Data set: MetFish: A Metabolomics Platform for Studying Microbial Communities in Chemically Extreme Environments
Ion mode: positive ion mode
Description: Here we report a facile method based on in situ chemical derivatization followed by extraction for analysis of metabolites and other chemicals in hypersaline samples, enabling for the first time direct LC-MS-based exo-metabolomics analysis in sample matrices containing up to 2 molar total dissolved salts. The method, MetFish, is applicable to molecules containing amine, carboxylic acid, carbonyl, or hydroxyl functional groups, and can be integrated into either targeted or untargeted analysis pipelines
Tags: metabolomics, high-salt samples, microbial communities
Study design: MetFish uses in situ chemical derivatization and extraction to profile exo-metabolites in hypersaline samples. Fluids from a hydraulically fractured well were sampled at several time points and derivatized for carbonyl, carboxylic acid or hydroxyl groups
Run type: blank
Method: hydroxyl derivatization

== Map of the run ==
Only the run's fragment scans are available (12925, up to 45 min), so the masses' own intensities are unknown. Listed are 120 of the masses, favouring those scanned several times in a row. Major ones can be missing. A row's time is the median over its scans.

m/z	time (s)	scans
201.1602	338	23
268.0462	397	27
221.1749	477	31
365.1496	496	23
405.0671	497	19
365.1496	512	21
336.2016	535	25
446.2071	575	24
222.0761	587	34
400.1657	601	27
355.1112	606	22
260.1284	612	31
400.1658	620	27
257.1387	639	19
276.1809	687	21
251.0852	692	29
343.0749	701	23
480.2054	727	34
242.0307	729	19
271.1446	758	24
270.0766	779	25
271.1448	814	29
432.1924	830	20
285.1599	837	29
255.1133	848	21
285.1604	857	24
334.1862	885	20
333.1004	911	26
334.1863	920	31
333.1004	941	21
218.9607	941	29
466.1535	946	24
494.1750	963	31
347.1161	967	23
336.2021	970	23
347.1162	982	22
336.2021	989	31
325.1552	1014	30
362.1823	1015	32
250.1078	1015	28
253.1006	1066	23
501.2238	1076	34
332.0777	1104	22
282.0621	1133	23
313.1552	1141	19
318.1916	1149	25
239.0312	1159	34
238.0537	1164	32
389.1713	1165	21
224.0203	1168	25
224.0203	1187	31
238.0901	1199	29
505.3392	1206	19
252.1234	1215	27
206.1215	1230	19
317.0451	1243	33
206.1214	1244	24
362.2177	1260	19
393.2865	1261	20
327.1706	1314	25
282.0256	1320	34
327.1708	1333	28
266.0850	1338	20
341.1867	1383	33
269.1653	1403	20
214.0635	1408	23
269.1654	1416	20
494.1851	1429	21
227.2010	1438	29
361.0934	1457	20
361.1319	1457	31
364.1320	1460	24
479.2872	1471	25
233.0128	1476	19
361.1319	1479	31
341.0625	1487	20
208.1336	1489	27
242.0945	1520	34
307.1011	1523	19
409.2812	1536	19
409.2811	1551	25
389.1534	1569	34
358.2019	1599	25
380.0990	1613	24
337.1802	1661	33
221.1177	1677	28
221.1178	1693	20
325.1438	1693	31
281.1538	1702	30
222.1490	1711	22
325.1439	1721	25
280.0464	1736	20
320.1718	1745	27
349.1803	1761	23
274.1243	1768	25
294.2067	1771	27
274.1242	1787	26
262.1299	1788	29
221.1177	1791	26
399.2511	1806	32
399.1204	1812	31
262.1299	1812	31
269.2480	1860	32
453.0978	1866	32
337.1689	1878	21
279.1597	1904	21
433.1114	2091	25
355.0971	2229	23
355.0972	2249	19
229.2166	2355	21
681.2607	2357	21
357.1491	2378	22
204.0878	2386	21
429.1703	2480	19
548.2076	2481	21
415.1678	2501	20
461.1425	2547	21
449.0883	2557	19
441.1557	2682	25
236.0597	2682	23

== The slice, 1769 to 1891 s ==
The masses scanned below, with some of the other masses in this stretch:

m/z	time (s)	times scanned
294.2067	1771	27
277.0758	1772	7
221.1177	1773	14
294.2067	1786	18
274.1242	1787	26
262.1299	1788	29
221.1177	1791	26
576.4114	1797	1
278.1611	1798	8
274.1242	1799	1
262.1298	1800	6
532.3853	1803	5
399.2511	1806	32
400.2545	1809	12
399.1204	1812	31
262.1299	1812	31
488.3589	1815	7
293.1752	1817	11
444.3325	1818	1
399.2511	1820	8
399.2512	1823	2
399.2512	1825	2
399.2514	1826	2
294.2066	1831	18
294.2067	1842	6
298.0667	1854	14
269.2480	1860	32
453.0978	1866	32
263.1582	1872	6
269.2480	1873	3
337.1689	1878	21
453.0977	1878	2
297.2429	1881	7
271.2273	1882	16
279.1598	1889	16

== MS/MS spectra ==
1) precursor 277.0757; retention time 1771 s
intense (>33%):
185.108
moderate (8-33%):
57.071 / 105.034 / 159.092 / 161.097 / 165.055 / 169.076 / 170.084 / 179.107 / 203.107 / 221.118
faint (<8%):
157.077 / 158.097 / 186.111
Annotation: Tentative formulas, best first: C12H13N4O2S+ 0.77. The first would be C12H12N4O2S as [M+H]+. Assuming C12H13N4O2S+: assigned product ions: 185.108 C12H13N2+, 169.076 C11H9N2+, 159.092 C10H11N2+, 158.097 C11H12N+, 157.077 C10H9N2+, 105.034 C7H5O+, 57.071 C4H9+.

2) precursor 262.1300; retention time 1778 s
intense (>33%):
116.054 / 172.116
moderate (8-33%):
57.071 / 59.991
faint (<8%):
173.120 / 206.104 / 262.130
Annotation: C12H24NOS2+; most likely C12H23NOS2 as [M+H]+. No structure assigned. Confidence 0.85.
Candidates for C12H23NOS2 [M+H]+, with the chance of each:
  CCCCN(CCCC)C(=S)SCC(C)=O (in silico): 0.15
  CCCCN(CCCC)C(=S)SCC1CO1 (in silico): 0.03
  not listed: 0.82
Fragment ions:
  262.130 C12H24NOS2+ precursor
  206.104 C9H20NS2+
  172.116 C9H18NS+
  116.054 C5H10NS+
  59.991 CH2NS+
  57.071 C4H9+

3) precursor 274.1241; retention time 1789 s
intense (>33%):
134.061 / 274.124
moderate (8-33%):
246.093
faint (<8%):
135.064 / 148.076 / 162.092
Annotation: Tentative formulas, best first: C16H17FNO2+ 0.51; C19H16NO+ 0.47. The first would be C16H16FNO2 as [M+H]+. Assuming C16H17FNO2+: peaks explained: 246.093 C14H13FNO2+, 162.092 C10H12NO+, 148.076 C9H10NO+, 134.061 C8H8NO+. Losses from the precursor: C2H4 to 246.093.

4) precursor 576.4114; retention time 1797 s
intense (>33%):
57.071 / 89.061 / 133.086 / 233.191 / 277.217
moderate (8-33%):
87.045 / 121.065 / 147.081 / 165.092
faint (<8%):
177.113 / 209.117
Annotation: Tentatively Anapoe-X-114, CC(C)(C)CC(C)(C)c1ccc(OCCOCCOCCOCCOCCOCCOCCOCCO)cc1 or a related isomer (C30H54O9, [M+NH4]+). Confidence 0.52.
Candidates for C30H54O9 [M+NH4]+, with the chance of each:
  Anapoe-X-114, CC(C)(C)CC(C)(C)c1ccc(OCCOCCOCCOCCOCCOCCOCCOCCO)cc1: 0.33
  CCCCCCCCc1ccc(OCCOCCOCCOCCOCCOCCOCCOCCO)cc1: 0.11
  not listed: 0.56
Fragment ions:
  277.217 C18H29O2+
  233.191 C16H25O+
  177.113 C8H17O4+
  165.092 C10H13O2+
  147.081 C10H11O+
  133.086 C6H13O3+
  121.065 C8H9O+
  89.061 C4H9O2+
  87.045 C4H7O2+
  57.071 C4H9+

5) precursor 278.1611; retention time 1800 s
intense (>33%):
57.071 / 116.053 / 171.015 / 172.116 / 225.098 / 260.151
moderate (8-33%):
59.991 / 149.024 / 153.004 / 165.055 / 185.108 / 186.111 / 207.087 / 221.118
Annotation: C13H28NOS2+; most likely C13H27NOS2 as [M+H]+. No structure assigned. Confidence 0.87.
Fragment ions:
  260.151 C13H26NS2+
  172.116 C9H18NS+
  116.053 C5H10NS+
  59.991 CH2NS+
  57.071 C4H9+

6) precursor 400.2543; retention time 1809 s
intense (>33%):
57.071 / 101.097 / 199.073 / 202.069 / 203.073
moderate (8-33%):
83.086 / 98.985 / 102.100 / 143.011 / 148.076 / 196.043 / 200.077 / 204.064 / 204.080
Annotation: Ion formula probably C18H40O7P+. What was isolated is the M+1 isotope of that ion.

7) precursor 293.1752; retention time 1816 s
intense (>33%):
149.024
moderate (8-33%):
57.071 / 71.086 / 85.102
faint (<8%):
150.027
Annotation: C17H25O4+; most likely C17H24O4 as [M+H]+. No structure assigned. Confidence 0.99. Class: Benzene and substituted derivatives.
Candidates for C17H24O4 [M+H]+, with the chance of each:
  monoisononyl phthalate, CC(C)CCCCCCOC(=O)c1ccccc1C(=O)O: 0.11
  2-nonoxycarbonylbenzoic acid, CCCCCCCCCOC(=O)c1ccccc1C(=O)O: 0.09
  not listed: 0.80
Fragment ions:
  149.024 C8H5O3+
  85.102 C6H13+
  71.086 C5H11+
  57.071 C4H9+

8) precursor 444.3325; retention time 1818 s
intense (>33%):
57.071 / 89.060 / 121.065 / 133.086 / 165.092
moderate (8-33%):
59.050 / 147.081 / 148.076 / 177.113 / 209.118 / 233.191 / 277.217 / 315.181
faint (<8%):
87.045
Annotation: Tentatively CC(C)(C)CC(C)(C)c1ccc(OCCOCCOCCOCCOCCO)cc1 or a related isomer (C24H42O6, [M+NH4]+). Confidence 0.52. Class: Benzene and substituted derivatives.
Candidates for C24H42O6 [M+NH4]+, with the chance of each:
  CC(C)(C)CC(C)(C)c1ccc(OCCOCCOCCOCCOCCO)cc1: 0.44
  not listed: 0.56
Fragment ions:
  315.181 C16H27O6+
  233.191 C16H25O+
  209.118 C12H17O3+
  165.092 C10H13O2+
  147.081 C10H11O+
  121.065 C8H9O+
  87.045 C4H7O2+
  59.050 C3H7O+
  57.071 C4H9+

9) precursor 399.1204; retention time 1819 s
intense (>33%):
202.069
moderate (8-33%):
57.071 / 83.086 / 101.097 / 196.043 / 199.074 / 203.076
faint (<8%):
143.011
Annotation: Ion formula probably C21H23N2O2S2+. Confidence 0.51.
Fragment ions:
  202.069 C12H12NS+
  196.043 C9H10NO2S+
  101.097 C6H13O+
  83.086 C6H11+
  57.071 C4H9+

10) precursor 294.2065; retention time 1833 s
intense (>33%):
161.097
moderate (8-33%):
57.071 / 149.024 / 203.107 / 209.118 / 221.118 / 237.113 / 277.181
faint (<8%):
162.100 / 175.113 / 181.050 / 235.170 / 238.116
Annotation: C17H28NO3+; most likely C17H24O3 as [M+NH4]+. No structure assigned. Confidence 0.85.
Fragment ions:
  277.181 C17H25O3+
  221.118 C13H17O3+
  209.118 C12H17O3+
  175.113 C12H15O+
  161.097 C11H13O+
  149.024 C8H5O3+
  57.071 C4H9+

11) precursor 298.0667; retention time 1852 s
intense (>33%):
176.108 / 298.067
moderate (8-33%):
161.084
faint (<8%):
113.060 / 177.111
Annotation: Tentative formulas, best first: C14H17ClNO2S+ 0.85. The first would be C14H16ClNO2S as [M+H]+. Assuming C14H17ClNO2S+: assigned product ions: 176.108 C11H14NO+, 113.060 C6H9O2+.

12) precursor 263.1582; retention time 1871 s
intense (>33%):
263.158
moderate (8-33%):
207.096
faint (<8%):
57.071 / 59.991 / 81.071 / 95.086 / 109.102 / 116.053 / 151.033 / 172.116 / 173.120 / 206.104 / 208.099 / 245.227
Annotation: C15H23N2S+; most likely C15H22N2S as [M+H]+. No structure assigned. Confidence 0.77.
Candidates for C15H22N2S [M+H]+, with the chance of each:
  N,N-dibutyl-1,3-benzothiazol-2-amine, CCCCN(CCCC)c1nc2ccccc2s1: 0.26
  N,N-bis(2-methylpropyl)-1,3-benzothiazol-2-amine, CC(C)CN(CC(C)C)c1nc2ccccc2s1: 0.04
  not listed: 0.70
Fragment ions:
  263.158 C15H23N2S+ precursor
  207.096 C11H15N2S+
  172.116 C9H18NS+
  151.033 C7H7N2S+
  116.053 C5H10NS+
  109.102 C8H13+
  95.086 C7H11+
  81.071 C6H9+
  59.991 CH2NS+
  57.071 C4H9+

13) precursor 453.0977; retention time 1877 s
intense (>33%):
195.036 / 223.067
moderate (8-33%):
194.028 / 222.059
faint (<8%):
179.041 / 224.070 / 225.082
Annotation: Likely siloxane background ion. Confidence 0.95.

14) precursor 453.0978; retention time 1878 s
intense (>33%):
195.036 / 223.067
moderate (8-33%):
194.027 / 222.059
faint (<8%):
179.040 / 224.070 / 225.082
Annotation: Likely siloxane background ion. Confidence 0.95.

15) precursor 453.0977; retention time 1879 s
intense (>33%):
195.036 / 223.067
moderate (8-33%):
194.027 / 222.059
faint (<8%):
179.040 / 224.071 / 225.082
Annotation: Likely siloxane background ion. Confidence 0.95.

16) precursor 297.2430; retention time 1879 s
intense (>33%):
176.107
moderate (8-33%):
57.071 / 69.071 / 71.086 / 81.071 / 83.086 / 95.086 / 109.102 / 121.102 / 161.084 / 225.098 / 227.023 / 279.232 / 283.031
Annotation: Composition C18H33O3+; not identified further. Much of the strong signal is not assigned to this ion.

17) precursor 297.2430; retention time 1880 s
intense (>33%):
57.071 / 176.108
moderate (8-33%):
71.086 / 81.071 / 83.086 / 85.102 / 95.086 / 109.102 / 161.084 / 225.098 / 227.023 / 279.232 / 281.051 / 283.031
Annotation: Composition C18H33O3+; not identified further. Confidence 0.99.
Fragment ions:
  279.232 C18H31O2+
  109.102 C8H13+
  95.086 C7H11+
  85.102 C6H13+
  83.086 C6H11+
  81.071 C6H9+
  71.086 C5H11+
  57.071 C4H9+

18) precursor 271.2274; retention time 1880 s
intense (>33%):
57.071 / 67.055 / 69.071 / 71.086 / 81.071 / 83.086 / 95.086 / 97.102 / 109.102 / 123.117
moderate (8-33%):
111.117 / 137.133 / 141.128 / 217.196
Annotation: Composition C16H31O3+; not identified further. Confidence 0.99.
Candidates for C16H30O3 [M+H]+, with the chance of each:
  9-Oxohexadecanoic acid, CCCCCCCC(=O)CCCCCCCC(=O)O: 0.12
  10-keto palmitic acid, CCCCCCC(=O)CCCCCCCCC(=O)O: 0.05
  not listed: 0.83
Fragment ions:
  217.196 C16H25+
  141.128 C9H17O+
  137.133 C10H17+
  123.117 C9H15+
  111.117 C8H15+
  109.102 C8H13+
  97.102 C7H13+
  95.086 C7H11+
  83.086 C6H11+
  81.071 C6H9+
  71.086 C5H11+
  69.071 C5H9+
  67.055 C5H7+
  57.071 C4H9+

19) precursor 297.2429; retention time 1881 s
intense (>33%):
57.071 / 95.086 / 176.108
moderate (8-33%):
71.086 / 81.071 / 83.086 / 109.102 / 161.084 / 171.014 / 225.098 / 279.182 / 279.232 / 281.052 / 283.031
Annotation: Composition C18H33O3+; not identified further.

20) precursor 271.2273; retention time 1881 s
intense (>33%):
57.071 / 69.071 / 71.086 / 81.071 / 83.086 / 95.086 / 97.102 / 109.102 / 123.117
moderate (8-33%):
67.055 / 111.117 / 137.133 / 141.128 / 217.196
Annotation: Composition C16H31O3+; not identified further. Confidence 0.99.
Fragment ions:
  217.196 C16H25+
  141.128 C9H17O+
  137.133 C10H17+
  123.117 C9H15+
  111.117 C8H15+
  109.102 C8H13+
  97.102 C7H13+
  95.086 C7H11+
  83.086 C6H11+
  81.071 C6H9+
  71.086 C5H11+
  69.071 C5H9+
  67.055 C5H7+
  57.071 C4H9+

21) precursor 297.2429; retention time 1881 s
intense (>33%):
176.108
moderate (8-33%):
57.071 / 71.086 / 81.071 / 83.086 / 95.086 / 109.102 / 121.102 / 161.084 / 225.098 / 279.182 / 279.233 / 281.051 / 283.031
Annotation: Composition C18H33O3+; not identified further. Much of the strong signal is not assigned to this ion.

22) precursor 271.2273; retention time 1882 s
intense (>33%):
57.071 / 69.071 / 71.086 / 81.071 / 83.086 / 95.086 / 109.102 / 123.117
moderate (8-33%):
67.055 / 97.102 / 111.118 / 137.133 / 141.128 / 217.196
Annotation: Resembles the [M+H]+ spectrum of 8-hydroxy-8-(3-octyloxiran-2-yl)octanoic acid (CCCCCCCCC1OC1C(O)CCCCCCC(=O)O, m/z 315.2530); the precursor differs by -C2H4O. Likely C16H30O3, observed as [M+H]+. The formula is firmer than the structure.
Fragment ions:
  217.196 C16H25+
  141.128 C9H17O+
  137.133 C10H17+
  123.117 C9H15+
  111.118 C8H15+
  109.102 C8H13+
  97.102 C7H13+
  95.086 C7H11+
  83.086 C6H11+
  81.071 C6H9+
  71.086 C5H11+
  69.071 C5H9+
  67.055 C5H7+
  57.071 C4H9+

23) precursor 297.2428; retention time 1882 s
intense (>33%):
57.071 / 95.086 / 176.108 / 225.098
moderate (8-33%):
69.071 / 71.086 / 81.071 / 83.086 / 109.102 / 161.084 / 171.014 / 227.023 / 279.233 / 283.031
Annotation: Composition C18H33O3+; not identified further. Much of the strong signal is not assigned to this ion.

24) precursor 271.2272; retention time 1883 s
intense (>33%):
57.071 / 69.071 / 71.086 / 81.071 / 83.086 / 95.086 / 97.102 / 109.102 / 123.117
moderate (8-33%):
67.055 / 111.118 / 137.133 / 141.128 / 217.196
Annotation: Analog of 8-hydroxy-8-(3-octyloxiran-2-yl)octanoic acid (CCCCCCCCC1OC1C(O)CCCCCCC(=O)O); mass difference -44.0262, -C2H4O. So [M+H]+ of C16H30O3. The formula is firmer than the structure.
Fragment ions:
  217.196 C16H25+
  141.128 C9H17O+
  137.133 C10H17+
  123.117 C9H15+
  111.118 C8H15+
  109.102 C8H13+
  97.102 C7H13+
  95.086 C7H11+
  83.086 C6H11+
  81.071 C6H9+
  71.086 C5H11+
  69.071 C5H9+
  67.055 C5H7+
  57.071 C4H9+

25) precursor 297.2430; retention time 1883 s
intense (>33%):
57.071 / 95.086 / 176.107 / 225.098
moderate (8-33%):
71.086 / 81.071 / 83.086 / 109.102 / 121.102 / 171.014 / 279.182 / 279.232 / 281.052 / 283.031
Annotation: Composition C18H33O3+; not identified further.

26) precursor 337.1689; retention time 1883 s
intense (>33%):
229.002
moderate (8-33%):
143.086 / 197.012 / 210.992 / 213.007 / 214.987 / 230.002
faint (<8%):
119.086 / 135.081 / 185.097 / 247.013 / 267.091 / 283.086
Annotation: Low-mass fragments fit 143.086 C11H11+, 119.086 C9H11+.

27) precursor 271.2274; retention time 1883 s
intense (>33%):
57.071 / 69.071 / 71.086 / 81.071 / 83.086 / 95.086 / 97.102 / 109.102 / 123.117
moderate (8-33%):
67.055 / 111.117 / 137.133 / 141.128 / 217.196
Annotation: Composition C16H31O3+; not identified further. Confidence 0.99.
Candidates for C16H30O3 [M+H]+, with the chance of each:
  9-Oxohexadecanoic acid, CCCCCCCC(=O)CCCCCCCC(=O)O: 0.12
  10-keto palmitic acid, CCCCCCC(=O)CCCCCCCCC(=O)O: 0.05
  not listed: 0.83
Fragment ions:
  217.196 C16H25+
  141.128 C9H17O+
  137.133 C10H17+
  123.117 C9H15+
  111.117 C8H15+
  109.102 C8H13+
  97.102 C7H13+
  95.086 C7H11+
  83.086 C6H11+
  81.071 C6H9+
  71.086 C5H11+
  69.071 C5H9+
  67.055 C5H7+
  57.071 C4H9+

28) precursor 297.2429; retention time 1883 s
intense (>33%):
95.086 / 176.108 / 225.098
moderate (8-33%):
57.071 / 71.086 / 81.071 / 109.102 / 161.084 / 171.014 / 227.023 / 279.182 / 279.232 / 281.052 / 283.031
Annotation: Composition C18H33O3+; not identified further. Much of the strong signal is not assigned to this ion.

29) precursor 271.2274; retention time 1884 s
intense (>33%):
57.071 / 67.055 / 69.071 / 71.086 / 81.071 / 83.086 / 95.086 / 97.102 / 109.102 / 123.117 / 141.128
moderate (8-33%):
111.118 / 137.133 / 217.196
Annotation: Composition C16H31O3+; not identified further. A better scan would help confirm this. Confidence 0.97.
Candidates for C16H30O3 [M+H]+, with the chance of each:
  9-Oxohexadecanoic acid, CCCCCCCC(=O)CCCCCCCC(=O)O: 0.22
  10-keto palmitic acid, CCCCCCC(=O)CCCCCCCCC(=O)O: 0.05
  not listed: 0.73
Fragment ions:
  217.196 C16H25+
  141.128 C9H17O+
  137.133 C10H17+
  123.117 C9H15+
  111.118 C8H15+
  109.102 C8H13+
  97.102 C7H13+
  95.086 C7H11+
  83.086 C6H11+
  81.071 C6H9+
  71.086 C5H11+
  69.071 C5H9+
  67.055 C5H7+
  57.071 C4H9+

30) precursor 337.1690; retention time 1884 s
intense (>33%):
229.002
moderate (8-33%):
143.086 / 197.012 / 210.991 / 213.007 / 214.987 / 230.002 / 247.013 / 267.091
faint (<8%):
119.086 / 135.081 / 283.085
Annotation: Low-mass fragments fit 143.086 C11H11+, 119.086 C9H11+.

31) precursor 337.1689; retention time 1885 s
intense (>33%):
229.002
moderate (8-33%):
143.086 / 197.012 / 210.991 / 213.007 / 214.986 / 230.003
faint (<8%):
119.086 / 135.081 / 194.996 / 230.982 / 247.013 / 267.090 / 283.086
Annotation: Low-mass fragments fit 143.086 C11H11+, 119.086 C9H11+.

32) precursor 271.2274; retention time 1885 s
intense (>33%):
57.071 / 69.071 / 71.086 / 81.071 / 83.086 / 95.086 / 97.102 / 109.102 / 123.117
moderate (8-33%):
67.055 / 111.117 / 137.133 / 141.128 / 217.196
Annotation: Composition C16H31O3+; not identified further. Confidence 0.99.
Candidates for C16H30O3 [M+H]+, with the chance of each:
  9-Oxohexadecanoic acid, CCCCCCCC(=O)CCCCCCCC(=O)O: 0.12
  10-keto palmitic acid, CCCCCCC(=O)CCCCCCCCC(=O)O: 0.05
  not listed: 0.83
Fragment ions:
  217.196 C16H25+
  141.128 C9H17O+
  137.133 C10H17+
  123.117 C9H15+
  111.117 C8H15+
  109.102 C8H13+
  97.102 C7H13+
  95.086 C7H11+
  83.086 C6H11+
  81.071 C6H9+
  71.086 C5H11+
  69.071 C5H9+
  67.055 C5H7+
  57.071 C4H9+

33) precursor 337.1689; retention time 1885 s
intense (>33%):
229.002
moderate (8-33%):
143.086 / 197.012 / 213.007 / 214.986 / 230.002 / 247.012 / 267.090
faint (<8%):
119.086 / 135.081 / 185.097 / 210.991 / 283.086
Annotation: Low-mass fragments fit 143.086 C11H11+, 119.086 C9H11+.

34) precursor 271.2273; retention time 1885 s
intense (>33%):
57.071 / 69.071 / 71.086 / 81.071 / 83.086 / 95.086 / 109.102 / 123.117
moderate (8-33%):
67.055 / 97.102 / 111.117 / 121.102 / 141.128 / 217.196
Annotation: Composition C16H31O3+; not identified further. Confidence 0.99.
Fragment ions:
  217.196 C16H25+
  141.128 C9H17O+
  123.117 C9H15+
  121.102 C9H13+
  111.117 C8H15+
  109.102 C8H13+
  97.102 C7H13+
  95.086 C7H11+
  83.086 C6H11+
  81.071 C6H9+
  71.086 C5H11+
  69.071 C5H9+
  67.055 C5H7+
  57.071 C4H9+

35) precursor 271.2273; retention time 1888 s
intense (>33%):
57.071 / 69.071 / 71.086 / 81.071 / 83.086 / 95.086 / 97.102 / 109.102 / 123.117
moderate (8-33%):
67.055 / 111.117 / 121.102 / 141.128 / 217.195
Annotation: C16H31O3+; most likely C16H30O3 as [M+H]+. No structure assigned. Confidence 0.91. Class: Fatty Acyls.
Fragment ions:
  141.128 C9H17O+
  123.117 C9H15+
  121.102 C9H13+
  111.117 C8H15+
  109.102 C8H13+
  97.102 C7H13+
  95.086 C7H11+
  83.086 C6H11+
  81.071 C6H9+
  71.086 C5H11+
  69.071 C5H9+
  67.055 C5H7+
  57.071 C4H9+

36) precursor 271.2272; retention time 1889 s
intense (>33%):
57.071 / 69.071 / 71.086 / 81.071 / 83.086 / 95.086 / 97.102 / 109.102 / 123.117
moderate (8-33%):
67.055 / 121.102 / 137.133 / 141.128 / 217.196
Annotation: Composition C16H31O3+; not identified further. Confidence 0.99.
Fragment ions:
  217.196 C16H25+
  141.128 C9H17O+
  137.133 C10H17+
  123.117 C9H15+
  121.102 C9H13+
  109.102 C8H13+
  97.102 C7H13+
  95.086 C7H11+
  83.086 C6H11+
  81.071 C6H9+
  71.086 C5H11+
  69.071 C5H9+
  67.055 C5H7+
  57.071 C4H9+

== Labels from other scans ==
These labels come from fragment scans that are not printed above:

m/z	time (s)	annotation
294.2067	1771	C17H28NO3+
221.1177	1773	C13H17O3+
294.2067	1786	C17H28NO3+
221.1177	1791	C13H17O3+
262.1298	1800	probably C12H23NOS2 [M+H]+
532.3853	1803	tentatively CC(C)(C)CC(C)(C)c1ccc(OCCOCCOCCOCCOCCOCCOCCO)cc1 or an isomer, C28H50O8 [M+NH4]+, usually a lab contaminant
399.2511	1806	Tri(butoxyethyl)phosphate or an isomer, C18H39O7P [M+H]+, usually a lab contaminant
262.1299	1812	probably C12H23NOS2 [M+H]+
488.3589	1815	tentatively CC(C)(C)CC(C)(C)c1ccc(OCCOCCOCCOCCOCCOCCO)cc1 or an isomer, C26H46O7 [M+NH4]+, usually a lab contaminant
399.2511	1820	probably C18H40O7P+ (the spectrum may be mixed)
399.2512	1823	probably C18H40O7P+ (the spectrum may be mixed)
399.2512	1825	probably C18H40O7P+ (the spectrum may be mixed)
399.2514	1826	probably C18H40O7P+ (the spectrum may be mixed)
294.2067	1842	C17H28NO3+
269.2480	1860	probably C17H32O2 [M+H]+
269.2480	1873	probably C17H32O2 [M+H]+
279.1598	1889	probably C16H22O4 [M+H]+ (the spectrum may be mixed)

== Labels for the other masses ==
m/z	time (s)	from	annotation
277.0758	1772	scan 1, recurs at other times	unknown (perhaps background, or a peak's tail)
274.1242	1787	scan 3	unknown
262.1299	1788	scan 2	probably C12H23NOS2 [M+H]+
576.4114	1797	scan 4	tentatively Anapoe-X-114 or an isomer, C30H54O9 [M+NH4]+, usually a lab contaminant
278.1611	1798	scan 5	probably C13H27NOS2 [M+H]+
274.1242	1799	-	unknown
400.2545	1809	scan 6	perhaps an isotope peak of C18H40O7P+
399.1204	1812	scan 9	tentatively C21H23N2O2S2+
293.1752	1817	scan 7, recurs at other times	probably C17H24O4 [M+H]+ (perhaps background, or a peak's tail)
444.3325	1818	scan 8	tentatively CC(C)(C)CC(C)(C)c1ccc(OCCOCCOCCOCCOCCO)cc1 or an isomer, C24H42O6 [M+NH4]+, usually a lab contaminant
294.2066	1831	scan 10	probably C17H24O3 [M+NH4]+
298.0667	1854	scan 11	unknown
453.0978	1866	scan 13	probably a siloxane background ion
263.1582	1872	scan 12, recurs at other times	probably C15H22N2S [M+H]+ (perhaps background, or a peak's tail)
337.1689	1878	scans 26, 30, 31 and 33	unknown
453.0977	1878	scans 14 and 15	probably a siloxane background ion
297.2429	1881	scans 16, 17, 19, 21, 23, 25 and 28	probably C18H33O3+ (the spectrum may be mixed)
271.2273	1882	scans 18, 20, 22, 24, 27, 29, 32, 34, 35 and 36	probably C16H30O3 [M+H]+